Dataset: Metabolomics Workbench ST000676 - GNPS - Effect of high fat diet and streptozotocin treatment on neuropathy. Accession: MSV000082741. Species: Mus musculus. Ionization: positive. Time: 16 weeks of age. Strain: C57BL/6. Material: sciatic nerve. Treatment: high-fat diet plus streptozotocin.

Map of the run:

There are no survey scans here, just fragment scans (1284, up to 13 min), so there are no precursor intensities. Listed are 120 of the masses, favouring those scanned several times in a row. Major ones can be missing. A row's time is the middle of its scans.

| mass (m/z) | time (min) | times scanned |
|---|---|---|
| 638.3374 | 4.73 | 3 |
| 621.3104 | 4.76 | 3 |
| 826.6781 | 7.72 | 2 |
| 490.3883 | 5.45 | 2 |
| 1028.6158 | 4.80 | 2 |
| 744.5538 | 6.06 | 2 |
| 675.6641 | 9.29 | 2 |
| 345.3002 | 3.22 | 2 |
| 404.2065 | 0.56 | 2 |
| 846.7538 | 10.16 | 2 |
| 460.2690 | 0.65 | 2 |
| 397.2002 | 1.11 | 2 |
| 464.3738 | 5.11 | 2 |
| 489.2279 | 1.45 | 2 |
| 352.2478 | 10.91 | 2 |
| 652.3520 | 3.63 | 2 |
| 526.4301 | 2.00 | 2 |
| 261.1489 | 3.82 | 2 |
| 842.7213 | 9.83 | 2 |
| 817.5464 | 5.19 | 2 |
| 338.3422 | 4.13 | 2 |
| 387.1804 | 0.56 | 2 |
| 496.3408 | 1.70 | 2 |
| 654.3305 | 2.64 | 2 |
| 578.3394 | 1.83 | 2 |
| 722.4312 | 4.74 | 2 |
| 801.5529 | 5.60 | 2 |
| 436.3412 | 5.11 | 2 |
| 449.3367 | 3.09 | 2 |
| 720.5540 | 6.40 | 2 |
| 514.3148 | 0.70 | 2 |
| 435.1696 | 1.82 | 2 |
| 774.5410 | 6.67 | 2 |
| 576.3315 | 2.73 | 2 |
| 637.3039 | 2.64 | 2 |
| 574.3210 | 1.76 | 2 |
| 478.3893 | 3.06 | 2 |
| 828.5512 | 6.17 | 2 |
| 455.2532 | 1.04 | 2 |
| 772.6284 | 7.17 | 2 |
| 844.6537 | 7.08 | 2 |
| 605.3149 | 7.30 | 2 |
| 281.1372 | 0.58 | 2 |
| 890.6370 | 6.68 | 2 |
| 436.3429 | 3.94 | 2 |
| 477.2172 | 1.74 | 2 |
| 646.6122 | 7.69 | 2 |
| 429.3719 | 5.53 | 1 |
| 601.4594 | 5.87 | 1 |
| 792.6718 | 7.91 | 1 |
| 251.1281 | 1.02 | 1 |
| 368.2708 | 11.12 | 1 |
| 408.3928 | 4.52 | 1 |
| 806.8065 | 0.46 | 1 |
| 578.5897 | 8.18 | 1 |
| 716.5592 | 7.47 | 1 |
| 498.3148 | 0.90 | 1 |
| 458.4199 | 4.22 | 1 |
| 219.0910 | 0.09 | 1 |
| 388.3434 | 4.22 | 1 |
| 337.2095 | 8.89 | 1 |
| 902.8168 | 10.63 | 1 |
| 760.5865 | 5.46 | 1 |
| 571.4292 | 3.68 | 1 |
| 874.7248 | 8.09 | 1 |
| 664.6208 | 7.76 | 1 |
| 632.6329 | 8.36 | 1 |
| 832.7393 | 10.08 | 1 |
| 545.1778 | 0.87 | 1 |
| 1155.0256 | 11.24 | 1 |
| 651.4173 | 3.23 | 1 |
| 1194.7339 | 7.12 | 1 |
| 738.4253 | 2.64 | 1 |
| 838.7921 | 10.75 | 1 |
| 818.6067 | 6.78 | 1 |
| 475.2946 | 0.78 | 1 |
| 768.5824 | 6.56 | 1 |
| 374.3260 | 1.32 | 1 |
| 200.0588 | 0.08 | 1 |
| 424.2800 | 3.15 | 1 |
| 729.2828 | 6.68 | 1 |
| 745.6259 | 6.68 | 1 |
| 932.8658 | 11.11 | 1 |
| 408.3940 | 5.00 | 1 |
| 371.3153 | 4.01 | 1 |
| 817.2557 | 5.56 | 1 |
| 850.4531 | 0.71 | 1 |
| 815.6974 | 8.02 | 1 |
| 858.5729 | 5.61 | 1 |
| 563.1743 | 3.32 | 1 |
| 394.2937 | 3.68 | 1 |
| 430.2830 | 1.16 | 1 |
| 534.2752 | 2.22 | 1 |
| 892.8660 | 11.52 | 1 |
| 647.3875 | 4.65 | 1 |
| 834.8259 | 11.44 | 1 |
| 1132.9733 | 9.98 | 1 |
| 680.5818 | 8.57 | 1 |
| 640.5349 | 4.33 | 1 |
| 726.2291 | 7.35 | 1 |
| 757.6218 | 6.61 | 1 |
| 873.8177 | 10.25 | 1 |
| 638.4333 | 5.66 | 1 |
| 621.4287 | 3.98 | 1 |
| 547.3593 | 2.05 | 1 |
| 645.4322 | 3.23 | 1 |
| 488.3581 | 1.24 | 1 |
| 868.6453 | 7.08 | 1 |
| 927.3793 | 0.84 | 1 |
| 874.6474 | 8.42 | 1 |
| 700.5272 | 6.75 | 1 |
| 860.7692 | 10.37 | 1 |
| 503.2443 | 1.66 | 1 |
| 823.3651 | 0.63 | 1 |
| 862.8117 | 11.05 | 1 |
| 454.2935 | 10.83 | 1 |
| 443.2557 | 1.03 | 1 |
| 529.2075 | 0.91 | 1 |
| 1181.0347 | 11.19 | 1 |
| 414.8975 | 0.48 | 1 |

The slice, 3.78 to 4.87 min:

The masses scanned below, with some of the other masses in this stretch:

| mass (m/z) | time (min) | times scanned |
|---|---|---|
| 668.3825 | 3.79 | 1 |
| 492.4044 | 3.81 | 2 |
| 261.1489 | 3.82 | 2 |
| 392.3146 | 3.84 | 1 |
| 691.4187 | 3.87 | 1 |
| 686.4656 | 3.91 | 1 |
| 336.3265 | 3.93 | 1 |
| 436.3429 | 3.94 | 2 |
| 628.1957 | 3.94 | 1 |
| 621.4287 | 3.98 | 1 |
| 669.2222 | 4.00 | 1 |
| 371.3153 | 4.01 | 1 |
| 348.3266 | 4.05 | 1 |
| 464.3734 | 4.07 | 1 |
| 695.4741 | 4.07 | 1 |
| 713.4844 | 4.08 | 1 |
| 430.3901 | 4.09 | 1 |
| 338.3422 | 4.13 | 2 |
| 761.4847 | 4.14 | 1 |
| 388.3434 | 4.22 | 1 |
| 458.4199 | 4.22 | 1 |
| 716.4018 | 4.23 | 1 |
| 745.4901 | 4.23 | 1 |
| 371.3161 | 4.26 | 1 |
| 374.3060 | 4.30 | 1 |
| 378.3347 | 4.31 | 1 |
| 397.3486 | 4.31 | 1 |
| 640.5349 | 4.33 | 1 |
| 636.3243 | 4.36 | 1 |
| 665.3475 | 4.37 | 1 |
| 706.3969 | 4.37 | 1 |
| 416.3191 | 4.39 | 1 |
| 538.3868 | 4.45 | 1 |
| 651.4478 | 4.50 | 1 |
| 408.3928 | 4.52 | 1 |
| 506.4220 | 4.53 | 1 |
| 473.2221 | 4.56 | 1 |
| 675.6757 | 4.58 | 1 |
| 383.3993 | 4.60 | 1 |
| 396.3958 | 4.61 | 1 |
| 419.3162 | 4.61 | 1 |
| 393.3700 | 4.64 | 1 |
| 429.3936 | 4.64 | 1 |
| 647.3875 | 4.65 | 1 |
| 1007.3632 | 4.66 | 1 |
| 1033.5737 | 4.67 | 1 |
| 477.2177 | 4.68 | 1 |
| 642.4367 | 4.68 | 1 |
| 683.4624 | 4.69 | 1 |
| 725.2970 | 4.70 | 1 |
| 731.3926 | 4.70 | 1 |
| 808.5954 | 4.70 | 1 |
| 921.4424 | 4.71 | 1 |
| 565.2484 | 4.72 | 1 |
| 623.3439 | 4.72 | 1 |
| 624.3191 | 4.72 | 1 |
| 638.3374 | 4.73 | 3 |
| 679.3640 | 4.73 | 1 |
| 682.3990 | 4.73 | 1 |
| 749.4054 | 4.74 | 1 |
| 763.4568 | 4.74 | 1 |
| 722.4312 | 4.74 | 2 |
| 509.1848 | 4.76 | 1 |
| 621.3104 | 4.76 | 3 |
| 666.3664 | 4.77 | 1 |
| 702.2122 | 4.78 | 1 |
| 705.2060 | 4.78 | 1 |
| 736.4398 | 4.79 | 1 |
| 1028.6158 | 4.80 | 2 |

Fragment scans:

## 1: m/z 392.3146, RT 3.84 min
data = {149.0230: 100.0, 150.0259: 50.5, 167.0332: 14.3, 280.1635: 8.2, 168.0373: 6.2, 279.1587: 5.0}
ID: Tentative composition C24H42NO3+. This spectrum alone may not be enough to confirm it.
Assigned peaks: m/z 149.0230 C8H5O3+

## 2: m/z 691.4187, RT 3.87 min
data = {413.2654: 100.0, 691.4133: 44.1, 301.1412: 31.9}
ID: Ion formula C40H60NaO8+; adduct and structure open. This scan alone may not settle the call.

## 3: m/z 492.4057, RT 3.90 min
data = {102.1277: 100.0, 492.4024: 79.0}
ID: Tentative composition C30H54NO4+.

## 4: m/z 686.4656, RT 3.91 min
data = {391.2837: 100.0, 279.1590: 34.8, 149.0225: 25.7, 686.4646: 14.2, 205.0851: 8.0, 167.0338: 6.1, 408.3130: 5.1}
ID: Tentative composition C40H64NO8+. Another ion of the same compound would help confirm this.
Assigned peaks: m/z 149.0225 C8H5O3+; m/z 167.0338 C8H7O4+; m/z 205.0851 C12H13O3+; m/z 279.1590 C16H23O4+; m/z 391.2837 C24H39O4+; m/z 686.4646 C40H64NO8+ precursor

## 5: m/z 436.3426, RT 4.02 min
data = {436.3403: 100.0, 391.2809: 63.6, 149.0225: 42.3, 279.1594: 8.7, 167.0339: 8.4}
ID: Tentative composition C26H46NO4+. Another ion of the same compound would help confirm this.

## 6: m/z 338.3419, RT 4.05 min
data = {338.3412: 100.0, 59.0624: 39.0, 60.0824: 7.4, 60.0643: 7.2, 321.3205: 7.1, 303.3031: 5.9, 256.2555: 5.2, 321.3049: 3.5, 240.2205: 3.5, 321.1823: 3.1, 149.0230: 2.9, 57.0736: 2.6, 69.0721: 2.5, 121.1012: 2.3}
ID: Ion formula C22H44NO+; adduct and structure open. This scan alone may not settle the call.

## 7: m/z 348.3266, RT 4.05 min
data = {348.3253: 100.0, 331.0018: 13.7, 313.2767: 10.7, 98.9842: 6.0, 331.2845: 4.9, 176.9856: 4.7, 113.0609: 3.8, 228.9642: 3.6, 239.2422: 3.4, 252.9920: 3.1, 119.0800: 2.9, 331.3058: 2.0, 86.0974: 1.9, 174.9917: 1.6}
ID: Tentative composition C23H42NO+.

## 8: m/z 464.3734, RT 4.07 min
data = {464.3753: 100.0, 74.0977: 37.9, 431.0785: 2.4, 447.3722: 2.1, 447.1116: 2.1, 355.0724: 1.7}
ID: Tentative composition C28H50NO4+. This scan alone may not settle the call.

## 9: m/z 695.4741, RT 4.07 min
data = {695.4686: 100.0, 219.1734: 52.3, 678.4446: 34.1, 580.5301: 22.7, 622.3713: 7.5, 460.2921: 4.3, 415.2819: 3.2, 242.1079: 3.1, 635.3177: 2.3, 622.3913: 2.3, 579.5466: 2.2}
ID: Tentative composition C40H63N4O6+.
Assigned peaks: m/z 219.1734 C15H23O+; m/z 678.4446 C40H60N3O6+ loss of NH3; m/z 695.4686 C40H63N4O6+ precursor

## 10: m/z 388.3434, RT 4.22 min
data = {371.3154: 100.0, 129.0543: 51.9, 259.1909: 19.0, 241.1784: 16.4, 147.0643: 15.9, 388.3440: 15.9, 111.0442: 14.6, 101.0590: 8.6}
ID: [M+NH4]+ of C22H42O4, probably Di(2-ethylhexyl) adipate, CCCCC(CC)COC(=O)CCCCC(=O)OCC(CC)CCCC.
Assigned peaks: m/z 101.0590 C5H9O2+; m/z 111.0442 C6H7O2+; m/z 129.0543 C6H9O3+; m/z 147.0643 C6H11O4+; m/z 259.1909 C14H27O4+ from *OC(=O)CCCCC(=O)OCC(CC)CCCC; m/z 371.3154 C22H43O4+ loss of NH3; m/z 388.3440 C22H46NO4+ precursor
Chance of each structure for C22H42O4 [M+NH4]+: Di(2-ethylhexyl) adipate, CCCCC(CC)COC(=O)CCCCC(=O)OCC(CC)CCCC: 0.85; Dioctyl adipate, CCCCCCCCOC(=O)CCCCC(=O)OCCCCCCCC: 0.07; other: 0.08

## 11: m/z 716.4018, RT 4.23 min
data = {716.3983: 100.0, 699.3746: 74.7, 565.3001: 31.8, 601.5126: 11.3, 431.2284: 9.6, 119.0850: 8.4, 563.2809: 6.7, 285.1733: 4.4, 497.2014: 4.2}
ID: Precursor loses NH3 to 699.3746. By mass alone: 119.0850 C9H11+.

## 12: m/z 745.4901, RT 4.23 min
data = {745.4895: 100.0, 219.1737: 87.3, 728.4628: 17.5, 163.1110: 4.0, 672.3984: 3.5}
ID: Tentatively CC(C)(C)c1cc(Cn2c(=O)n(Cc3cc(C(C)(C)C)c(O)c(C(C)(C)C)c3)c(=O)n(Cc3cc(C(C)(C)C)c(O)c(C(C)(C)C)c3)c2=O)ccc1O (C44H61N3O6, [M+NH4]+). Likely class: Benzene and substituted derivatives.
Assigned peaks: m/z 163.1110 C11H15O+; m/z 219.1737 C15H23O+; m/z 672.3984 C40H54N3O6+ loss of C4H11N; m/z 728.4628 C44H62N3O6+ loss of NH3; m/z 745.4895 C44H65N4O6+ precursor
Chance of each structure for C44H61N3O6 [M+NH4]+: CC(C)(C)c1cc(Cn2c(=O)n(Cc3cc(C(C)(C)C)c(O)c(C(C)(C)C)c3)c(=O)n(Cc3cc(C(C)(C)C)c(O)c(C(C)(C)C)c3)c2=O)ccc1O: 0.67; other: 0.33

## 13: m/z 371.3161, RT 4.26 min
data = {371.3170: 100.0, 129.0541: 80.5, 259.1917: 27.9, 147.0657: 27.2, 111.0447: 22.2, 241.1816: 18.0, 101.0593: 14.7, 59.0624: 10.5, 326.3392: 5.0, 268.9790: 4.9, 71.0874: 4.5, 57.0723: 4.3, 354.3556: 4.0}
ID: Elutes with scan 10, and the two masses fit one molecule, C22H42O4, as [M+NH4]+ there and [M+H]+ here. So this ion is probably C22H43O4+.
Assigned peaks: m/z 101.0593 C5H9O2+; m/z 111.0447 C6H7O2+; m/z 129.0541 C6H9O3+; m/z 147.0657 C6H11O4+; m/z 259.1917 C14H27O4+; m/z 371.3170 C22H43O4+ precursor

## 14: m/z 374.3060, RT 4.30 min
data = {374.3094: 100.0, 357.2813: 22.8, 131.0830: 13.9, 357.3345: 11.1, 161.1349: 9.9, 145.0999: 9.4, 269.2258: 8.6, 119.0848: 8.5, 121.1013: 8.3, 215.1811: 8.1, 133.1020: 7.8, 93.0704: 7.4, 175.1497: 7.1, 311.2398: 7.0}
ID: By mass alone: 133.1020 C10H13+, 121.1013 C9H13+, 119.0848 C9H11+, 93.0704 C7H9+.

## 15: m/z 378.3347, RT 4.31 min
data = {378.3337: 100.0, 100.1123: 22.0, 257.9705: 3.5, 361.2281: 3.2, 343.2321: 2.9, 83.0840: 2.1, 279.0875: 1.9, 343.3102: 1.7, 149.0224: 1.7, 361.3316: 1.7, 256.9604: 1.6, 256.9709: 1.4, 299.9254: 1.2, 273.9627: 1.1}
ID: Ion formula C24H44NO2+; adduct and structure open. This scan alone may not settle the call.
Assigned peaks: m/z 100.1123 C6H14N+; m/z 378.3337 C24H44NO2+ precursor

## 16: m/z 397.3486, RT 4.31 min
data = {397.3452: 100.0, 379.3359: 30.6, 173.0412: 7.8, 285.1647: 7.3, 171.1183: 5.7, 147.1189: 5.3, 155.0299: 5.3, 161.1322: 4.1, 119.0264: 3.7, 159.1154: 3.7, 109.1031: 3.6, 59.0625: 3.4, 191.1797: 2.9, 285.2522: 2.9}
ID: Ion formula C28H45O+; adduct and structure open. This scan alone may not settle the call.

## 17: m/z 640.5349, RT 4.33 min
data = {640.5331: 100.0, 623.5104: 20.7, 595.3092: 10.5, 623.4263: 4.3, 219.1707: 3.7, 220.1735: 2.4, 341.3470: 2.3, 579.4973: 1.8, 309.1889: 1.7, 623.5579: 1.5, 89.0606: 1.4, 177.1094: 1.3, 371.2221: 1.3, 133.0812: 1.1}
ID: Tentative composition C34H74NO9+. This scan alone may not settle the call.

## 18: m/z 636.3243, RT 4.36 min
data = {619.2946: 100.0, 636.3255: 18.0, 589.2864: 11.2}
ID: Precursor loses NH3 to 619.2946. Tentative formulas, best first: C33H47N3NaO8+, score 0.36; C36H44F2N3O5+, score 0.11.

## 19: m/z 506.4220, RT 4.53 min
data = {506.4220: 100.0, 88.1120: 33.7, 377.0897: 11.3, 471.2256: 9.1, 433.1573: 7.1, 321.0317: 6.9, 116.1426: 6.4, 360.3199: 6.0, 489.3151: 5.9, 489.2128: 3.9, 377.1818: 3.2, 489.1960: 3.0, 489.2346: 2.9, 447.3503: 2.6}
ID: By mass alone: 116.1426 C7H18N+, 88.1120 C5H14N+.

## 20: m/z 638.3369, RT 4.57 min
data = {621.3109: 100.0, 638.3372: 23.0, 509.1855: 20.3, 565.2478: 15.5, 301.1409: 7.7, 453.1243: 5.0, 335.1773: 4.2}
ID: Tentative composition C33H54NO7P2+.
Assigned peaks: m/z 453.1243 C21H27O7P2+; m/z 509.1855 C25H35O7P2+; m/z 565.2478 C29H43O7P2+ loss of C4H11N; m/z 621.3109 C33H51O7P2+ loss of NH3; m/z 638.3372 C33H54NO7P2+ precursor
Chance of each structure for C33H50O7P2 [M+NH4]+: CC(C)(C)c1ccc(OP2OCC3(CO2)COP(=O)(Oc2ccc(C(C)(C)C)cc2C(C)(C)C)OC3)c(C(C)(C)C)c1: 0.39; other: 0.61

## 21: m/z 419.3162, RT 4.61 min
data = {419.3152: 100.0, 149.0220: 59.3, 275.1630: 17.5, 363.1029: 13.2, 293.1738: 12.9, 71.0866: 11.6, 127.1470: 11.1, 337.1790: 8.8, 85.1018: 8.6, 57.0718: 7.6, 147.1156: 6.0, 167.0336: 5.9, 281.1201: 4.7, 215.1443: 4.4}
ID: Ion formula C26H43O4+; adduct and structure open. This scan alone may not settle the call.

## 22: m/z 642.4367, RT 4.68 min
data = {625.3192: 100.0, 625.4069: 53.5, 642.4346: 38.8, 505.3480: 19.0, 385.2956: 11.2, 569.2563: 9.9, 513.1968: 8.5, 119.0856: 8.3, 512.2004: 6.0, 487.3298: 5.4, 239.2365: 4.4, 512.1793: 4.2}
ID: Precursor loses NH3 to 625.4069. By mass alone: 119.0856 C9H11+.

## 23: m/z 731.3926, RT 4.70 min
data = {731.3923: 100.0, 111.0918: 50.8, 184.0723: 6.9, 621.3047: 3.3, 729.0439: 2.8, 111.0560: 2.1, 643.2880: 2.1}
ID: Tentative composition C41H52N6NaO5+. This scan alone may not settle the call.
Assigned peaks: m/z 111.0560 C5H7N2O+; m/z 111.0918 C6H11N2+; m/z 643.2880 C37H40N4NaO5+ loss of C4H12N2; m/z 731.3923 C41H52N6NaO5+ precursor
Chance of each structure for C41H52N6O5 [M+Na]+: Palinavir, CC(C)C(NC(=O)c1ccc2ccccc2n1)C(=O)NC(Cc1ccccc1)C(O)CN1CCC(OCc2ccncc2)CC1C(=O)NC(C)(C)C: 0.15; other: 0.85

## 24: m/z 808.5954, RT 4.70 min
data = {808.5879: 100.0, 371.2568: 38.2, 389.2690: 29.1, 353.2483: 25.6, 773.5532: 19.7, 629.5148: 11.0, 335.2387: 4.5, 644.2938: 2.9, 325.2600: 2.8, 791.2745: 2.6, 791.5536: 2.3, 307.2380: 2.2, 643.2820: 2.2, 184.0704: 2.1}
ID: Tentative composition C46H82NO10+.
Assigned peaks: m/z 335.2387 C24H31O+; m/z 353.2483 C24H33O2+; m/z 371.2568 C24H35O3+; m/z 389.2690 C24H37O4+; m/z 629.5148 C40H69O5+; m/z 773.5532 C46H77O9+ loss of H2O + NH3; m/z 808.5879 C46H82NO10+ precursor

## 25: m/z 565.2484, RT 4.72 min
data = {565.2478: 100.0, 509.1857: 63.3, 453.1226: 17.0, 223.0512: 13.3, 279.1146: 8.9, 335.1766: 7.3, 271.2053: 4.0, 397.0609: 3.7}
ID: Tentative composition C29H43O7P2+.
Assigned peaks: m/z 223.0512 C11H12O3P+; m/z 271.2053 C19H27O+; m/z 279.1146 C15H20O3P+; m/z 335.1766 C19H28O3P+; m/z 397.0609 C17H19O7P2+; m/z 453.1226 C21H27O7P2+; m/z 509.1857 C25H35O7P2+ loss of C4H8; m/z 565.2478 C29H43O7P2+ precursor

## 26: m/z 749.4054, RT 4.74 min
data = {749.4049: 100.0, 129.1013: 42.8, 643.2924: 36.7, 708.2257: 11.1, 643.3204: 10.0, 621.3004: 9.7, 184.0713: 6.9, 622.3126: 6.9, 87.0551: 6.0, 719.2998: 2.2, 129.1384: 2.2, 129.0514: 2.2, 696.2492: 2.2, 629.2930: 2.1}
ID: By mass alone: 129.1384 C7H17N2+, 87.0551 C3H7N2O+.

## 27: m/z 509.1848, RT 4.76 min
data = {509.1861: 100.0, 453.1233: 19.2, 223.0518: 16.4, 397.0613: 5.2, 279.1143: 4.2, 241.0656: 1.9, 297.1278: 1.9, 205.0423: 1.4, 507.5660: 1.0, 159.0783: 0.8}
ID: Reads as metal adduct ion.

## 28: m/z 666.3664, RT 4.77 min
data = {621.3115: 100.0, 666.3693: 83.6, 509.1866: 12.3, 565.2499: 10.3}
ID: Tentative formulas, best first: C31H56NO14+, score 0.23.

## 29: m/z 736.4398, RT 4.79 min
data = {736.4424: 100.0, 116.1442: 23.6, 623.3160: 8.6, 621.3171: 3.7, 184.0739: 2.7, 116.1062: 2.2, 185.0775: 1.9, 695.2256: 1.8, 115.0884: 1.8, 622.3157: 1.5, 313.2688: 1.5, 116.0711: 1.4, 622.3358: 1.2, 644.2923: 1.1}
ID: By mass alone: 116.1442 C7H18N+, 116.0711 C5H10NO2+.

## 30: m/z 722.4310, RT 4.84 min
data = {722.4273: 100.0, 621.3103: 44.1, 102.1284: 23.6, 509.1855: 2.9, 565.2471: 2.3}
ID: By mass alone: 102.1284 C6H16N+. Tentative formulas, best first: C35H64NO14+, score 0.34.

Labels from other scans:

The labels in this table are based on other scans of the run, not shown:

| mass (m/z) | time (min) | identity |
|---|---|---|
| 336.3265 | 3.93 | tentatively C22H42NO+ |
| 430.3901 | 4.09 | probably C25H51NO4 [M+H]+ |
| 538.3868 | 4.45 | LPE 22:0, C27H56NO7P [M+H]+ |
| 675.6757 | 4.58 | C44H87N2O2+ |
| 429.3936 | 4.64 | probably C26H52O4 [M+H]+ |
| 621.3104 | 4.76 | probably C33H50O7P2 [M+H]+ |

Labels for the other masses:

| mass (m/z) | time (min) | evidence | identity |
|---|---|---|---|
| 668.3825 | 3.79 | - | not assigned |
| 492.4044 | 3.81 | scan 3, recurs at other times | tentatively C30H54NO4+ (perhaps background, or a peak's tail) |
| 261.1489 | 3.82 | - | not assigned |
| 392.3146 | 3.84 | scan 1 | tentatively C24H42NO3+ |
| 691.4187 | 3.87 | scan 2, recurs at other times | probably C40H60NaO8+ (perhaps background, or a peak's tail) |
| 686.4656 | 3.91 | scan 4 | tentatively C40H64NO8+ |
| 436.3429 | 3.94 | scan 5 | tentatively C26H46NO4+ |
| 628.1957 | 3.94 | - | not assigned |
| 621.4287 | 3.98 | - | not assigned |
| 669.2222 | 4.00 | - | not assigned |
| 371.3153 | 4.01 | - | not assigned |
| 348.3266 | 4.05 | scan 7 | tentatively C23H42NO+ |
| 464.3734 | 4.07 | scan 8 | tentatively C28H50NO4+ |
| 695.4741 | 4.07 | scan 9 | tentatively C40H63N4O6+ |
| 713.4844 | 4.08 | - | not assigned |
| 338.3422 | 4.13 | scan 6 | probably C22H44NO+ |
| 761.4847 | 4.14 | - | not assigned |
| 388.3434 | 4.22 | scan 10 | likely Di(2-ethylhexyl) adipate, C22H42O4 [M+NH4]+, usually a lab contaminant |
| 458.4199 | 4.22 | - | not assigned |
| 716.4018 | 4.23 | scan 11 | not assigned |
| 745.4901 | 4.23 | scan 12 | tentatively CC(C)(C)c1cc(Cn2c(=O)n(Cc3cc(C(C)(C)C)c(O)c(C(C)(C)C)c3)c(=O)n(Cc3cc(C(C)(C)C)c(O)c(C(C)(C)C)c3)c2=O)ccc1O, C44H61N3O6 [M+NH4]+, usually a lab contaminant |
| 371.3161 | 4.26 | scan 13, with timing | probably [M+H]+ of the molecule that gives 388.3434 (likely Di(2-ethylhexyl) adipate), usually a lab contaminant |
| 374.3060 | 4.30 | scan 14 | not assigned |
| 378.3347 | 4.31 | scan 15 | probably C24H44NO2+ |
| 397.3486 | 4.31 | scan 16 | probably C28H45O+ |
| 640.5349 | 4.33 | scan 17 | tentatively C34H74NO9+ |
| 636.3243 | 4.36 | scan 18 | not assigned |
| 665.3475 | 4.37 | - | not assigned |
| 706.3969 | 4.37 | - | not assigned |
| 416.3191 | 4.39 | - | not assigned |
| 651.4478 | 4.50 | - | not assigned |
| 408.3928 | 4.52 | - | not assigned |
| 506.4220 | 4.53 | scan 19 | not assigned |
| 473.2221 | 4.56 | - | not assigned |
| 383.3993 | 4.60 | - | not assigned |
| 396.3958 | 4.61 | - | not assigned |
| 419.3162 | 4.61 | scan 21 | probably C26H43O4+ |
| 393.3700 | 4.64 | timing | probably [M+H-2H2O]+ of the molecule that gives 429.3936 (C26H52O4) |
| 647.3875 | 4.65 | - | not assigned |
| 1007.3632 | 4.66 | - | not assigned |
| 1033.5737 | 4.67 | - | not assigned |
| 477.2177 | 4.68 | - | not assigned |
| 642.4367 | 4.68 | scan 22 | not assigned |
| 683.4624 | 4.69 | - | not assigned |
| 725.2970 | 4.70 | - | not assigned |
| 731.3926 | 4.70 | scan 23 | tentatively C41H52N6NaO5+ |
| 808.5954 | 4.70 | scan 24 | tentatively C46H82NO10+ |
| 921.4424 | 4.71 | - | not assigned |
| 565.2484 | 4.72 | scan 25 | tentatively C29H43O7P2+ |
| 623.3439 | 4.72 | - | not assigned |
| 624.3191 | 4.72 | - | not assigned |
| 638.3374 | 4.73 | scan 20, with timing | probably [M+NH4]+ of the molecule that gives 621.3104 (C33H50O7P2) |
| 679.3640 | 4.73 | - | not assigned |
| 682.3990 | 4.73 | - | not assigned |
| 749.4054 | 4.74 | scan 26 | not assigned |
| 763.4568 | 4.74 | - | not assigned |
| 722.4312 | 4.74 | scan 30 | not assigned |
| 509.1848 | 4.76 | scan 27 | probably a metal adduct ion |
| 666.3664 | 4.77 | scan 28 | not assigned |
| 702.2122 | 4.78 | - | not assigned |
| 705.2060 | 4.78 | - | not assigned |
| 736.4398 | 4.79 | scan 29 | not assigned |
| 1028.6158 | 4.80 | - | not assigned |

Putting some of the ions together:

- At 4.22 min, 2 masses probably come from one molecule, likely Di(2-ethylhexyl) adipate (C22H42O4), usually a lab contaminant: 388.3434 [M+NH4]+ and 371.3161 [M+H]+.
- At 4.64 min, 2 masses probably come from one molecule, C26H52O4: 429.3936 [M+H]+ and 393.3700 [M+H-2H2O]+.
- At 4.76 min, 2 masses probably come from one molecule, C33H50O7P2: 621.3104 [M+H]+ and 638.3374 [M+NH4]+.